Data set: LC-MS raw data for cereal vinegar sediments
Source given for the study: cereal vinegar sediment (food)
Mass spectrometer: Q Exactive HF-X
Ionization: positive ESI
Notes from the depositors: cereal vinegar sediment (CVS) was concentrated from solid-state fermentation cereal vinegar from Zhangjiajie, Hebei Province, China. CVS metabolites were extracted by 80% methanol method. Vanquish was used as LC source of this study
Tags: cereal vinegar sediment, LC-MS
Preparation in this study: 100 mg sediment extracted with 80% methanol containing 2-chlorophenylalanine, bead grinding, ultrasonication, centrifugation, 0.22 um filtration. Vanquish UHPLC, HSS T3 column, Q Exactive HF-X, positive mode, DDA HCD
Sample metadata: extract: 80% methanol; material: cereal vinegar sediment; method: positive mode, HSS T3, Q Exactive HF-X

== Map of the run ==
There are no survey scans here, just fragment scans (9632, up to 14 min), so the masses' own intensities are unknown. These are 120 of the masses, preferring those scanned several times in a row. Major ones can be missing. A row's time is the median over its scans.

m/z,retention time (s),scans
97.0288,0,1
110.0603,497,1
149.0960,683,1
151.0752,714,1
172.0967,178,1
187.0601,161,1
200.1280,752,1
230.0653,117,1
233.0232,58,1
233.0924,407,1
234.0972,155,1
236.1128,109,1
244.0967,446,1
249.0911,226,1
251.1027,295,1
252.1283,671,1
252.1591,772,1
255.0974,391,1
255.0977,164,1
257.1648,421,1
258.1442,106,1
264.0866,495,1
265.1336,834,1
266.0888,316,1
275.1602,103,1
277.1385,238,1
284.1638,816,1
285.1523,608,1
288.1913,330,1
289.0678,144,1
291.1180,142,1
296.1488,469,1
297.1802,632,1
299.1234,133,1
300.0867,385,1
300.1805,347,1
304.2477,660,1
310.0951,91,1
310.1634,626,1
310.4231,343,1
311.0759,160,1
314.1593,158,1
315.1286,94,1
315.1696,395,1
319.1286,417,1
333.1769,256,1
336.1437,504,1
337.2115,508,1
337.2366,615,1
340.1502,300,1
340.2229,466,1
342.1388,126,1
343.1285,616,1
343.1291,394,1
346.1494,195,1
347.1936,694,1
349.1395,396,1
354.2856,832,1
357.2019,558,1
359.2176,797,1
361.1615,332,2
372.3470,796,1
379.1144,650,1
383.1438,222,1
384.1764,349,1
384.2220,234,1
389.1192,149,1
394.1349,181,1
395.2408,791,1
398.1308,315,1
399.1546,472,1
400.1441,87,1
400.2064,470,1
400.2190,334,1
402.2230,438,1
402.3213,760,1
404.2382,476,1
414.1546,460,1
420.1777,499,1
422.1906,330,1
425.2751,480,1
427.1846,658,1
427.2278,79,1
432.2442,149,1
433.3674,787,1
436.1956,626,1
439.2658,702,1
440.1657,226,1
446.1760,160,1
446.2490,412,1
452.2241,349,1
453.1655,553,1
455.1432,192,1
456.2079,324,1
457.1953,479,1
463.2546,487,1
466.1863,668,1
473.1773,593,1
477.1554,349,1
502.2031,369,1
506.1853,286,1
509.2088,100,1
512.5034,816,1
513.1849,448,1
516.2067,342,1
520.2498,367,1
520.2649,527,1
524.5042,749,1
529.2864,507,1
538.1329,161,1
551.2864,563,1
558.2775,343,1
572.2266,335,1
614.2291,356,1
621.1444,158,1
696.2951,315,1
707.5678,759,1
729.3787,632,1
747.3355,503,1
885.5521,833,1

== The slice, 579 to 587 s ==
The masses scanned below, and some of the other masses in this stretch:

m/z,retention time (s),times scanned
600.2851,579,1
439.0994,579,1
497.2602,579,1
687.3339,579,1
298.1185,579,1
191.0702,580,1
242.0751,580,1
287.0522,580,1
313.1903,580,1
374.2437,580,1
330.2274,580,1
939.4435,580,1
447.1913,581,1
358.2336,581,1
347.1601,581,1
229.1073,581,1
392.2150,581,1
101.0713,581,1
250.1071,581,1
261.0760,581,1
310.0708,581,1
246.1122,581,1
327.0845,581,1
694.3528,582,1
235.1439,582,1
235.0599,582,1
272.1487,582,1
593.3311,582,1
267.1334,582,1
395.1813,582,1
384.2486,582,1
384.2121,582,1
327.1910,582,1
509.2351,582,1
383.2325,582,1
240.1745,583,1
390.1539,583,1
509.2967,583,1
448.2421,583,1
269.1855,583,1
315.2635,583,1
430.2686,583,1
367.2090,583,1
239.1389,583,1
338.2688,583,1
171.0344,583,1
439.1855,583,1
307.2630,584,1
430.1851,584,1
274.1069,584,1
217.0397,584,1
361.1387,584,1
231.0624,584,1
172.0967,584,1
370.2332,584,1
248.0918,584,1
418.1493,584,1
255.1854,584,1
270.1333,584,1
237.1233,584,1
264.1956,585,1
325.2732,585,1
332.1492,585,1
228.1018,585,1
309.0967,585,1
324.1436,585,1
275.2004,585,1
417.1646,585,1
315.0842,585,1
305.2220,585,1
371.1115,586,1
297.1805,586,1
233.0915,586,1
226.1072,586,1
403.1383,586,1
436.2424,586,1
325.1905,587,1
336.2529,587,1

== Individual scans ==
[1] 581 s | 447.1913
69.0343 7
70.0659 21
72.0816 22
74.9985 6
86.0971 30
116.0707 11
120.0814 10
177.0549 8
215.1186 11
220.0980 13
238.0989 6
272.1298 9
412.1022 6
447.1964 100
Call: Candidate ion formulas, none certain: C26H27N2O5+, score 0.60. Top candidate: [M+H]+ of C26H26N2O5. Assuming C26H27N2O5+: assigned ions: 272.1298 C16H18NO3+, 220.0980 C12H14NO3+, 215.1186 C13H15N2O+, 177.0549 C10H9O3+, 120.0814 C8H10N+, 116.0707 C5H10NO2+, 86.0971 C5H12N+, 72.0816 C4H10N+, 70.0659 C4H8N+, 69.0343 C4H5O+.

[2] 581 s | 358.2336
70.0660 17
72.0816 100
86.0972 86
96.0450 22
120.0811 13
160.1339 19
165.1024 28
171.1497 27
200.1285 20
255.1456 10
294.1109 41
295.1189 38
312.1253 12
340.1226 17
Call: Ion formula probably C17H32N3O5+.
Fragment ions:
70.0660 C4H8N+
72.0816 C4H10N+
86.0972 C5H12N+
96.0450 C5H6NO+
120.0811 C8H10N+
160.1339 C8H18NO2+ (loss of C9H14N2O3)
165.1024 C9H13N2O+ (loss of C8H19NO4)
171.1497 C9H19N2O+ (loss of C8H13NO4)
200.1285 C10H18NO3+ (loss of C7H14N2O2)

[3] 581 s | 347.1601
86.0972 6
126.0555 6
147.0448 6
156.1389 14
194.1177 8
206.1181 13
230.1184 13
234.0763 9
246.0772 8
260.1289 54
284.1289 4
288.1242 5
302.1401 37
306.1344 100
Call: Composition C18H23N2O5+; not identified further.
Fragment ions:
86.0972 C5H12N+
126.0555 C6H8NO2+
147.0448 C9H7O2+
156.1389 C9H18NO+ (loss of C9H5NO4)
194.1177 C11H16NO2+ (loss of C7H7NO3)
206.1181 C12H16NO2+ (loss of C6H7NO3)
230.1184 C14H16NO2+ (loss of C4H7NO3)
234.0763 C12H12NO4+ (loss of C6H11NO)
246.0772 C13H12NO4+ (loss of C5H11NO)
260.1289 C15H18NO3+ (loss of C3H5NO2)
284.1289 C17H18NO3+ (loss of CH5NO2)
288.1242 C16H18NO4+ (loss of C2H5NO)
302.1401 C17H20NO4+ (loss of CH3NO)
306.1344 C16H20NO5+ (loss of C2H3N)

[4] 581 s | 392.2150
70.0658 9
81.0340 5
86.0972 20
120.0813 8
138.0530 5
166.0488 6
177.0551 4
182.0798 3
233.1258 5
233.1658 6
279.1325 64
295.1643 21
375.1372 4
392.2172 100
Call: Ion C18H31N3NaO5+, likely [M+Na]+ of C18H31N3O5; structure open.
Fragment ions:
70.0658 C4H8N+
81.0340 C5H5O+
86.0972 C5H12N+
120.0813 C8H10N+
138.0530 C5H9NNaO2+
166.0488 C6H9NNaO3+
177.0551 C10H9O3+
182.0798 C7H13NNaO3+
233.1658 C14H21N2O+ (loss of C4H10NNaO4)
279.1325 C12H20N2NaO4+ (loss of C6H11NO)
295.1643 C13H24N2NaO4+ (loss of C5H7NO)
392.2172 C18H31N3NaO5+ (precursor)

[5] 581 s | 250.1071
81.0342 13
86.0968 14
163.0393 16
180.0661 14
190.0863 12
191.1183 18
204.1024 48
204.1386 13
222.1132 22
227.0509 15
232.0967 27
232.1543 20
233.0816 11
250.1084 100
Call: Composition C13H16NO4+; not identified further.
Fragment ions:
81.0342 C5H5O+ (loss of C8H11NO3)
86.0968 C5H12N+ (loss of C8H4O4)
163.0393 C9H7O3+ (loss of C4H9NO)
180.0661 C9H10NO3+ (loss of C4H6O)
190.0863 C11H12NO2+ (loss of C2H4O2)
204.1024 C12H14NO2+ (loss of CH2O2)
222.1132 C12H16NO3+ (loss of CO)
233.0816 C13H13O4+ (loss of NH3)
250.1084 C13H16NO4+ (precursor)

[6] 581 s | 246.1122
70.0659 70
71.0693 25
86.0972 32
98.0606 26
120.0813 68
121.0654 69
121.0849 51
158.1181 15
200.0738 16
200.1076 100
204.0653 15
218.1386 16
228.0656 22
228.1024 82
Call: Composition C14H16NO3+; not identified further.
Fragment ions:
70.0659 C4H8N+ (loss of C10H8O3)
98.0606 C5H8NO+ (loss of C9H8O2)
120.0813 C8H10N+ (loss of C6H6O3)
121.0654 C8H9O+ (loss of C6H7NO2)
200.1076 C13H14NO+ (loss of CH2O2)
228.1024 C14H14NO2+ (loss of H2O)

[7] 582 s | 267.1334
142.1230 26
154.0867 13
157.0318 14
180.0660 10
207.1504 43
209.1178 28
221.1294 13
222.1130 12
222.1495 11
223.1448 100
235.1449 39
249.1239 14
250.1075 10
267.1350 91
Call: Ion formula probably C13H19N2O4+.
Fragment ions:
142.1230 C8H16NO+ (loss of C5H3NO3)
154.0867 C8H12NO2+ (loss of C5H7NO2)
180.0660 C9H10NO3+ (loss of C4H9NO)
209.1178 C12H17O3+ (loss of CH2N2O)
221.1294 C12H17N2O2+ (loss of CH2O2)
222.1130 C12H16NO3+ (loss of CH3NO)
223.1448 C12H19N2O2+ (loss of CO2)
249.1239 C13H17N2O3+ (loss of H2O)
267.1350 C13H19N2O4+ (precursor)

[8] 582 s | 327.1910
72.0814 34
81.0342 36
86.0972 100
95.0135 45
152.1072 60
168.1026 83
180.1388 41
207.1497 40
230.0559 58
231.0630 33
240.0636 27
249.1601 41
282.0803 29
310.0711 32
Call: Ion formula probably C16H27N2O5+.
Fragment ions:
72.0814 C4H10N+
81.0342 C5H5O+
86.0972 C5H12N+
95.0135 C5H3O2+
152.1072 C9H14NO+ (loss of C7H13NO4)
168.1026 C9H14NO2+ (loss of C7H13NO3)
180.1388 C11H18NO+ (loss of C5H9NO4)
207.1497 C12H19N2O+ (loss of C4H8O4)
249.1601 C14H21N2O2+ (loss of C2H6O3)

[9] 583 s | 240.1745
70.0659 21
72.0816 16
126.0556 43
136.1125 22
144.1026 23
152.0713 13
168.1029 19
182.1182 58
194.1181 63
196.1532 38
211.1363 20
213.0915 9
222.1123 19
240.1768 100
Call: Fragments with one fitting formula: 136.1125 C9H14N+, 72.0816 C4H10N+, 70.0659 C4H8N+. Often a marker: 70.0659 (proline immonium); isomers are possible.

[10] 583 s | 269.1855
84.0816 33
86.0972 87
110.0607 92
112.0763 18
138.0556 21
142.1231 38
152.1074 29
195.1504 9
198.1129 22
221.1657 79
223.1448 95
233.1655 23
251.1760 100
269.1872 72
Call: Ion formula probably C14H25N2O3+. Another ion of the same compound would help confirm this.
Fragment ions:
84.0816 C5H10N+ (loss of C9H15NO3)
86.0972 C5H12N+ (loss of C9H13NO3)
110.0607 C6H8NO+ (loss of C8H17NO2)
112.0763 C6H10NO+ (loss of C8H15NO2)
138.0556 C7H8NO2+ (loss of C7H17NO)
142.1231 C8H16NO+ (loss of C6H9NO2)
152.1074 C9H14NO+ (loss of C5H11NO2)
195.1504 C11H19N2O+ (loss of C3H6O2)
198.1129 C10H16NO3+ (loss of C4H9N)
221.1657 C13H21N2O+ (loss of CH4O2)
223.1448 C12H19N2O2+ (loss of C2H6O)
233.1655 C14H21N2O+ (loss of 2 H2O)
251.1760 C14H23N2O2+ (loss of H2O)
269.1872 C14H25N2O3+ (precursor)

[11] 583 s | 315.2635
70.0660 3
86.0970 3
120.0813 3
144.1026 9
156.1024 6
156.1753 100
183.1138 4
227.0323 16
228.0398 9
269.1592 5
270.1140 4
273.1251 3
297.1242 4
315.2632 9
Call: Ion C17H35N2O3+, likely [M+H]+ of C17H34N2O3; structure open.
Fragment ions:
144.1026 C7H14NO2+ (loss of C10H21NO)
156.1024 C8H14NO2+ (loss of C9H21NO)
156.1753 C10H22N+ (loss of C7H13NO3)
315.2632 C17H35N2O3+ (precursor)

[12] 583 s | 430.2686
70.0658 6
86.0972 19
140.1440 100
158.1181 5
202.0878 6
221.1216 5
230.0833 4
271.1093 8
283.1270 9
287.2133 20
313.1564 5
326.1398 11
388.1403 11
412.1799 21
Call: Fragments with one fitting formula: 140.1440 C9H18N+, 86.0972 C5H12N+, 70.0658 C4H8N+. Often a marker: 86.0972 (leucine or isoleucine immonium); isomers are possible.

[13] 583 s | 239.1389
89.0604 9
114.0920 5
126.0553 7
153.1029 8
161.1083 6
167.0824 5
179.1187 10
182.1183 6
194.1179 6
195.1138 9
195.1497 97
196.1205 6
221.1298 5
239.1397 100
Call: Composition C12H19N2O3+; not identified further.
Fragment ions:
114.0920 C6H12NO+ (loss of C6H7NO2)
126.0553 C6H8NO2+ (loss of C6H11NO)
153.1029 C8H13N2O+ (loss of C4H6O2)
161.1083 C10H13N2+ (loss of C2H6O3)
167.0824 C8H11N2O2+ (loss of C4H8O)
179.1187 C10H15N2O+ (loss of C2H4O2)
182.1183 C10H16NO2+ (loss of C2H3NO)
194.1179 C11H16NO2+ (loss of CH3NO)
195.1138 C10H15N2O2+ (loss of C2H4O)
195.1497 C11H19N2O+ (loss of CO2)
221.1298 C12H17N2O2+ (loss of H2O)
239.1397 C12H19N2O3+ (precursor)

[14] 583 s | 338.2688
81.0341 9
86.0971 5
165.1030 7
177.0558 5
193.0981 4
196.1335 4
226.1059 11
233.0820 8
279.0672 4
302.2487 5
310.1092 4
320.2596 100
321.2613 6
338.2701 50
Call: Ion C20H36NO3+, likely [M+H]+ of C20H35NO3; structure open.
Fragment ions:
81.0341 C5H5O+
86.0971 C5H12N+
196.1335 C11H18NO2+ (loss of C9H18O)
302.2487 C20H32NO+ (loss of 2 H2O)
320.2596 C20H34NO2+ (loss of H2O)
338.2701 C20H36NO3+ (precursor)

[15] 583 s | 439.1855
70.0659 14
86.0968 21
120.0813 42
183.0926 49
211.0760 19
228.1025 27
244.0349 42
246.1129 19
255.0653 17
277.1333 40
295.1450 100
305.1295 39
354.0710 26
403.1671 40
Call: Neutral losses: 2 H2O to 403.1671, C6H10O5 to 277.1333. Fragments with one fitting formula: 120.0813 C8H10N+, 86.0968 C5H12N+, 70.0659 C4H8N+. Often a marker: 120.0813 (phenylalanine immonium), 86.0968 (leucine or isoleucine immonium); isomers are possible.

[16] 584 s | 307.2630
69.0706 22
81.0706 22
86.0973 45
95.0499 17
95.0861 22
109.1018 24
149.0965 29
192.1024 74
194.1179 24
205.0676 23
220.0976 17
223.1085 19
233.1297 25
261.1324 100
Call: Fragments with one fitting formula: 149.0965 C10H13O+, 109.1018 C8H13+, 95.0861 C7H11+, 95.0499 C6H7O+, 86.0973 C5H12N+, 81.0706 C6H9+, 69.0706 C5H9+. Often a marker: 86.0973 (leucine or isoleucine immonium); isomers are possible.

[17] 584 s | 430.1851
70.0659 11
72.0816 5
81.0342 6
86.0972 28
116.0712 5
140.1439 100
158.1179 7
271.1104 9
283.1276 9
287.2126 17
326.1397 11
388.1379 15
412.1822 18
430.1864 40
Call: Fragments with one fitting formula: 158.1179 C8H16NO2+, 140.1439 C9H18N+, 86.0972 C5H12N+, 81.0342 C5H5O+, 72.0816 C4H10N+, 70.0659 C4H8N+. Often a marker: 86.0972 (leucine or isoleucine immonium); isomers are possible.

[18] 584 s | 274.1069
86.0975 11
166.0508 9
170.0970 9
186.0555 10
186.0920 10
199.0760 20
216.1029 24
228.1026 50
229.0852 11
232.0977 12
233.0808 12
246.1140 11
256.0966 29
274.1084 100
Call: Composition C15H16NO4+; not identified further.
Fragment ions:
166.0508 C8H8NO3+ (loss of C7H8O)
170.0970 C12H12N+ (loss of C3H4O4)
186.0555 C11H8NO2+ (loss of C4H8O2)
186.0920 C12H12NO+ (loss of C3H4O3)
199.0760 C13H11O2+ (loss of C2H5NO2)
216.1029 C13H14NO2+ (loss of C2H2O2)
228.1026 C14H14NO2+ (loss of CH2O2)
232.0977 C13H14NO3+ (loss of C2H2O)
246.1140 C14H16NO3+ (loss of CO)
274.1084 C15H16NO4+ (precursor)

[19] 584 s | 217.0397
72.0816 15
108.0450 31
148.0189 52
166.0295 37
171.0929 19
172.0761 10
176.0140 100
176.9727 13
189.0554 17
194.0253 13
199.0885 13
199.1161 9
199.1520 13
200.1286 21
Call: Fragments with one fitting formula: 108.0450 C6H6NO+.

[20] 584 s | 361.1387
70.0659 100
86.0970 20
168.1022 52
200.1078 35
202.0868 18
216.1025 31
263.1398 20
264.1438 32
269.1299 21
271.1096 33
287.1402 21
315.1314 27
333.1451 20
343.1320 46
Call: Ion formula probably C18H21N2O6+.
Fragment ions:
70.0659 C4H8N+
86.0970 C5H12N+
168.1022 C9H14NO2+ (loss of C9H7NO4)
200.1078 C13H14NO+ (loss of C5H7NO5)
202.0868 C12H12NO2+ (loss of C6H9NO4)
216.1025 C13H14NO2+ (loss of C5H7NO4)
263.1398 C14H19N2O3+ (loss of C4H2O3)
269.1299 C16H17N2O2+ (loss of C2H4O4)
271.1096 C15H15N2O3+ (loss of C3H6O3)
287.1402 C16H19N2O3+ (loss of C2H2O3)
333.1451 C17H21N2O5+ (loss of CO)

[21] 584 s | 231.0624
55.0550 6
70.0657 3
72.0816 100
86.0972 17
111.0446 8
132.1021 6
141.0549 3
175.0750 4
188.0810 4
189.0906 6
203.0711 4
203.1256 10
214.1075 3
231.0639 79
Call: Fragments with one fitting formula: 111.0446 C6H7O2+, 72.0816 C4H10N+, 55.0550 C4H7+.

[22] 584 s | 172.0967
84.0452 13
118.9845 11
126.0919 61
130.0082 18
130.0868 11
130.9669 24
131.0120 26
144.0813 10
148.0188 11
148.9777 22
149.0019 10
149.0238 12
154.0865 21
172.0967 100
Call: Ion C8H14NO3+, likely [M+H]+ of C8H13NO3; structure open.

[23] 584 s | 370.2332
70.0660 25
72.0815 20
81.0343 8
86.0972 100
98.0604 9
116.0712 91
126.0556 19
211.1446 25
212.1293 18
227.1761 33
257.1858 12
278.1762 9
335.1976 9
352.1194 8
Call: Comes out with scan 4, and together they fit one molecule, C18H31N3O5, as [M+Na]+ there and [M+H]+ here. That would make the ion C18H32N3O5+.
Fragment ions:
70.0660 C4H8N+
72.0815 C4H10N+
81.0343 C5H5O+
86.0972 C5H12N+
98.0604 C5H8NO+
116.0712 C5H10NO2+
126.0556 C6H8NO2+
211.1446 C11H19N2O2+ (loss of C7H13NO3)
212.1293 C11H18NO3+ (loss of C7H14N2O2)
227.1761 C12H23N2O2+ (loss of C6H9NO3)
278.1762 C16H24NO3+ (loss of C2H8N2O2)
335.1976 C18H27N2O4+ (loss of H2O + NH3)

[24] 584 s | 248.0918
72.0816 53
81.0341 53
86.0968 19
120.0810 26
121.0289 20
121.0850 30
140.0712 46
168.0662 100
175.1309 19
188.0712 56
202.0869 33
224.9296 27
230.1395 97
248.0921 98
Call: Composition C13H14NO4+; not identified further.
Fragment ions:
81.0341 C5H5O+ (loss of C8H9NO3)
120.0810 C8H10N+ (loss of C5H4O4)
121.0289 C7H5O2+ (loss of C6H9NO2)
140.0712 C7H10NO2+ (loss of C6H4O2)
168.0662 C8H10NO3+ (loss of C5H4O)
188.0712 C11H10NO2+ (loss of C2H4O2)
202.0869 C12H12NO2+ (loss of CH2O2)
248.0921 C13H14NO4+ (precursor)

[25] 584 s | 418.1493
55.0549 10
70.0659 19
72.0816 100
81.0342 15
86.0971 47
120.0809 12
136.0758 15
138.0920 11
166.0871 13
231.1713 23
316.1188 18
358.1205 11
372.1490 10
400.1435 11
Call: Ion formula probably C21H24NO8+.
Fragment ions:
55.0549 C4H7+
70.0659 C4H8N+
72.0816 C4H10N+
81.0342 C5H5O+
86.0971 C5H12N+
120.0809 C8H10N+
136.0758 C8H10NO+
138.0920 C8H12NO+
166.0871 C9H12NO2+
316.1188 C17H18NO5+ (loss of C4H6O3)

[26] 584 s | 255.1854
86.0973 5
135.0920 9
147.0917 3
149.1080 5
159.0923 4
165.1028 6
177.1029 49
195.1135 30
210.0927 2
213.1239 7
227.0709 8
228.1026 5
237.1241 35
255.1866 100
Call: Fragments with one fitting formula: 159.0923 C10H11N2+, 149.1080 C9H13N2+, 135.0920 C8H11N2+, 86.0973 C5H12N+.

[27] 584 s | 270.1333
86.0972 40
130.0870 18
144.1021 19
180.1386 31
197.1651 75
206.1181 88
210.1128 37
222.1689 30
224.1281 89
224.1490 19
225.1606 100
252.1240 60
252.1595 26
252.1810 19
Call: Ion C13H20NO5+, likely [M+H]+ of C13H19NO5; structure open.

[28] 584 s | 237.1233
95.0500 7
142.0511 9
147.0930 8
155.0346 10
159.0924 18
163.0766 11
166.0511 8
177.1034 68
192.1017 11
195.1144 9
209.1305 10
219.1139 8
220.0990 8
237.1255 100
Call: Composition C12H17N2O3+; not identified further.
Fragment ions:
95.0500 C6H7O+ (loss of C6H10N2O2)
142.0511 C6H8NO3+ (loss of C6H9N)
147.0930 C9H11N2+ (loss of C3H6O3)
159.0924 C10H11N2+ (loss of C2H6O3)
163.0766 C10H11O2+ (loss of C2H6N2O)
166.0511 C8H8NO3+ (loss of C4H9N)
177.1034 C10H13N2O+ (loss of C2H4O2)
195.1144 C10H15N2O2+ (loss of C2H2O)
219.1139 C12H15N2O2+ (loss of H2O)
237.1255 C12H17N2O3+ (precursor)

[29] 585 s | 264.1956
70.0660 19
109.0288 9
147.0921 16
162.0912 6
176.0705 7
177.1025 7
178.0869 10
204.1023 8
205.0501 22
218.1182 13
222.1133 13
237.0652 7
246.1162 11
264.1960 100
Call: Ion formula probably C16H26NO2+.

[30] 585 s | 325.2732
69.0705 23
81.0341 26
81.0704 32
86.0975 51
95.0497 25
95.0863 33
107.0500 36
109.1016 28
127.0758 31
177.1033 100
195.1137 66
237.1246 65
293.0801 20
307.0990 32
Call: Fragments with one fitting formula: 127.0758 C7H11O2+, 109.1016 C8H13+, 107.0500 C7H7O+, 95.0863 C7H11+, 95.0497 C6H7O+, 81.0704 C6H9+, 81.0341 C5H5O+, 69.0705 C5H9+.

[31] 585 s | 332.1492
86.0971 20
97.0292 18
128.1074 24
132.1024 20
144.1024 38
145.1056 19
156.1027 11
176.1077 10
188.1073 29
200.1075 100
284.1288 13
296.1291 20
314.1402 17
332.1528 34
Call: Composition C18H22NO5+; not identified further.
Fragment ions:
86.0971 C5H12N+
97.0292 C5H5O2+
128.1074 C7H14NO+
132.1024 C6H14NO2+
144.1024 C7H14NO2+ (loss of C11H8O3)
156.1027 C8H14NO2+ (loss of C10H8O3)
176.1077 C11H14NO+ (loss of C7H8O4)
188.1073 C12H14NO+ (loss of C6H8O4)
200.1075 C13H14NO+ (loss of C5H8O4)
284.1288 C17H18NO3+ (loss of CH4O2)
296.1291 C18H18NO3+ (loss of 2 H2O)
314.1402 C18H20NO4+ (loss of H2O)
332.1528 C18H22NO5+ (precursor)

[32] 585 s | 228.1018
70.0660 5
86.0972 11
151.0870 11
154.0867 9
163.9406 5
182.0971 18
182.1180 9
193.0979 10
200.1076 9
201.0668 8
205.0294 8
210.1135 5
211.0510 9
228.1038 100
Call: Ion formula probably C14H14NO2+.

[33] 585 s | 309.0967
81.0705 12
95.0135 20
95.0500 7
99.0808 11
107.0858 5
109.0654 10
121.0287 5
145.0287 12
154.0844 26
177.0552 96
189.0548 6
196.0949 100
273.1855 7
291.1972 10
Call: Ion formula probably C15H17O7+. The call may need more than this one scan.
Fragment ions:
81.0705 C6H9+
95.0135 C5H3O2+
95.0500 C6H7O+
99.0808 C6H11O+
107.0858 C8H11+
109.0654 C7H9O+
121.0287 C7H5O2+ (loss of C8H12O5)
145.0287 C9H5O2+ (loss of C6H12O5)
177.0552 C10H9O3+ (loss of C5H8O4)
189.0548 C11H9O3+ (loss of C4H8O4)

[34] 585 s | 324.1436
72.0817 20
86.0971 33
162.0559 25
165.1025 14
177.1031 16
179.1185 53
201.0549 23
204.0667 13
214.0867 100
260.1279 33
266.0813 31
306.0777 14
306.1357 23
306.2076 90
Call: Ion formula probably C16H22NO6+.

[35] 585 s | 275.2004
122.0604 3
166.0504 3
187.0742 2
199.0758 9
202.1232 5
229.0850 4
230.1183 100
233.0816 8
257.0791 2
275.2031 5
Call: Ion formula probably C18H27O2+. A better scan would help confirm this. Some main peaks are unassigned, so the spectrum may be mixed.

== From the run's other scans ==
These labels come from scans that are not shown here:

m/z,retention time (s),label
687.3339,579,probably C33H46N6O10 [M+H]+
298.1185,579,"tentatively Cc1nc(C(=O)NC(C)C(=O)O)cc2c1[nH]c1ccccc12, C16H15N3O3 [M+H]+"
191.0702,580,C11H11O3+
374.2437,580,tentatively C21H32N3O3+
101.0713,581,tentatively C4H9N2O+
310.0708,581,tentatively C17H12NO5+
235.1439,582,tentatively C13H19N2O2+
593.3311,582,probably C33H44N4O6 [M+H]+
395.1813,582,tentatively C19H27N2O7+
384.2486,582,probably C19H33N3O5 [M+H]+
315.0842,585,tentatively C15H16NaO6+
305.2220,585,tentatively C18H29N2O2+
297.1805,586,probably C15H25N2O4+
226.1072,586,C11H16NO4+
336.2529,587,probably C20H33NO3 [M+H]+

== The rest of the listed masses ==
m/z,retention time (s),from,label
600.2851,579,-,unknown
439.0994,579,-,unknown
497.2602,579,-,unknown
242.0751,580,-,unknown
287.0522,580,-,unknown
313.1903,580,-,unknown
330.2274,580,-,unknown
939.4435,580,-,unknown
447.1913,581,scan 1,unknown
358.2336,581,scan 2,tentatively C17H32N3O5+
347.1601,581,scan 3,C18H23N2O5+
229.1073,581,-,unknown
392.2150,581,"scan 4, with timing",probably [M+Na]+ of the molecule that gives 370.2332 (C18H31N3O5)
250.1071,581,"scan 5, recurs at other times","C13H16NO4+ (perhaps background, or a peak's tail)"
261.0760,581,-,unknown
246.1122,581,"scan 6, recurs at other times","C14H16NO3+ (perhaps background, or a peak's tail)"
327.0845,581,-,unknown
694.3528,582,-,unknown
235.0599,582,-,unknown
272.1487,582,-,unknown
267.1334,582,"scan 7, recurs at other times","tentatively C13H19N2O4+ (perhaps background, or a peak's tail)"
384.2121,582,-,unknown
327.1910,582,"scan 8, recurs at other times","tentatively C16H27N2O5+ (perhaps background, or a peak's tail)"
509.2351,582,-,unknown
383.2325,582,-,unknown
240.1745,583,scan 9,unknown
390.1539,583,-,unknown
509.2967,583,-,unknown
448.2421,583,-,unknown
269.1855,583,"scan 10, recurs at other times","tentatively C14H25N2O3+ (perhaps background, or a peak's tail)"
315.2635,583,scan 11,probably C17H34N2O3 [M+H]+
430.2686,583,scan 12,unknown
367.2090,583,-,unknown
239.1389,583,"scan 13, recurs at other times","C12H19N2O3+ (perhaps background, or a peak's tail)"
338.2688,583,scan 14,probably C20H35NO3 [M+H]+
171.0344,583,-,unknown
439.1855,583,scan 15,unknown
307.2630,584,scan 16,unknown
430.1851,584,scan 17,unknown
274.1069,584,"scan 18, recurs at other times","C15H16NO4+ (perhaps background, or a peak's tail)"
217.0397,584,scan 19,unknown
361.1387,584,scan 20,tentatively C18H21N2O6+
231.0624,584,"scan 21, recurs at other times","unknown (perhaps background, or a peak's tail)"
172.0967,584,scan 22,probably C8H13NO3 [M+H]+
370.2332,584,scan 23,probably C18H31N3O5 [M+H]+
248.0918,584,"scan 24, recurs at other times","C13H14NO4+ (perhaps background, or a peak's tail)"
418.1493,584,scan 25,tentatively C21H24NO8+
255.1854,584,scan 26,unknown
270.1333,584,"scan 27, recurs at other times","probably C13H19NO5 [M+H]+ (perhaps background, or a peak's tail)"
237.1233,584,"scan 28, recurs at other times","C12H17N2O3+ (perhaps background, or a peak's tail)"
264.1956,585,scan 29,tentatively C16H26NO2+
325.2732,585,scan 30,unknown
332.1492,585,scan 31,C18H22NO5+
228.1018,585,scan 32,tentatively C14H14NO2+
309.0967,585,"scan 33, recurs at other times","tentatively C15H17O7+ (perhaps background, or a peak's tail)"
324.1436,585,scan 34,tentatively C16H22NO6+
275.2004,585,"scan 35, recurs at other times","tentatively C18H27O2+ (the spectrum may be mixed) (perhaps background, or a peak's tail)"
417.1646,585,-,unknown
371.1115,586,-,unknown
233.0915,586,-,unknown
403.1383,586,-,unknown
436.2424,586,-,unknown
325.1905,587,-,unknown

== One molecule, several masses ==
- At 584 s, 2 masses probably come from one molecule, C18H31N3O5: 370.2332 [M+H]+ and 392.2150 [M+Na]+.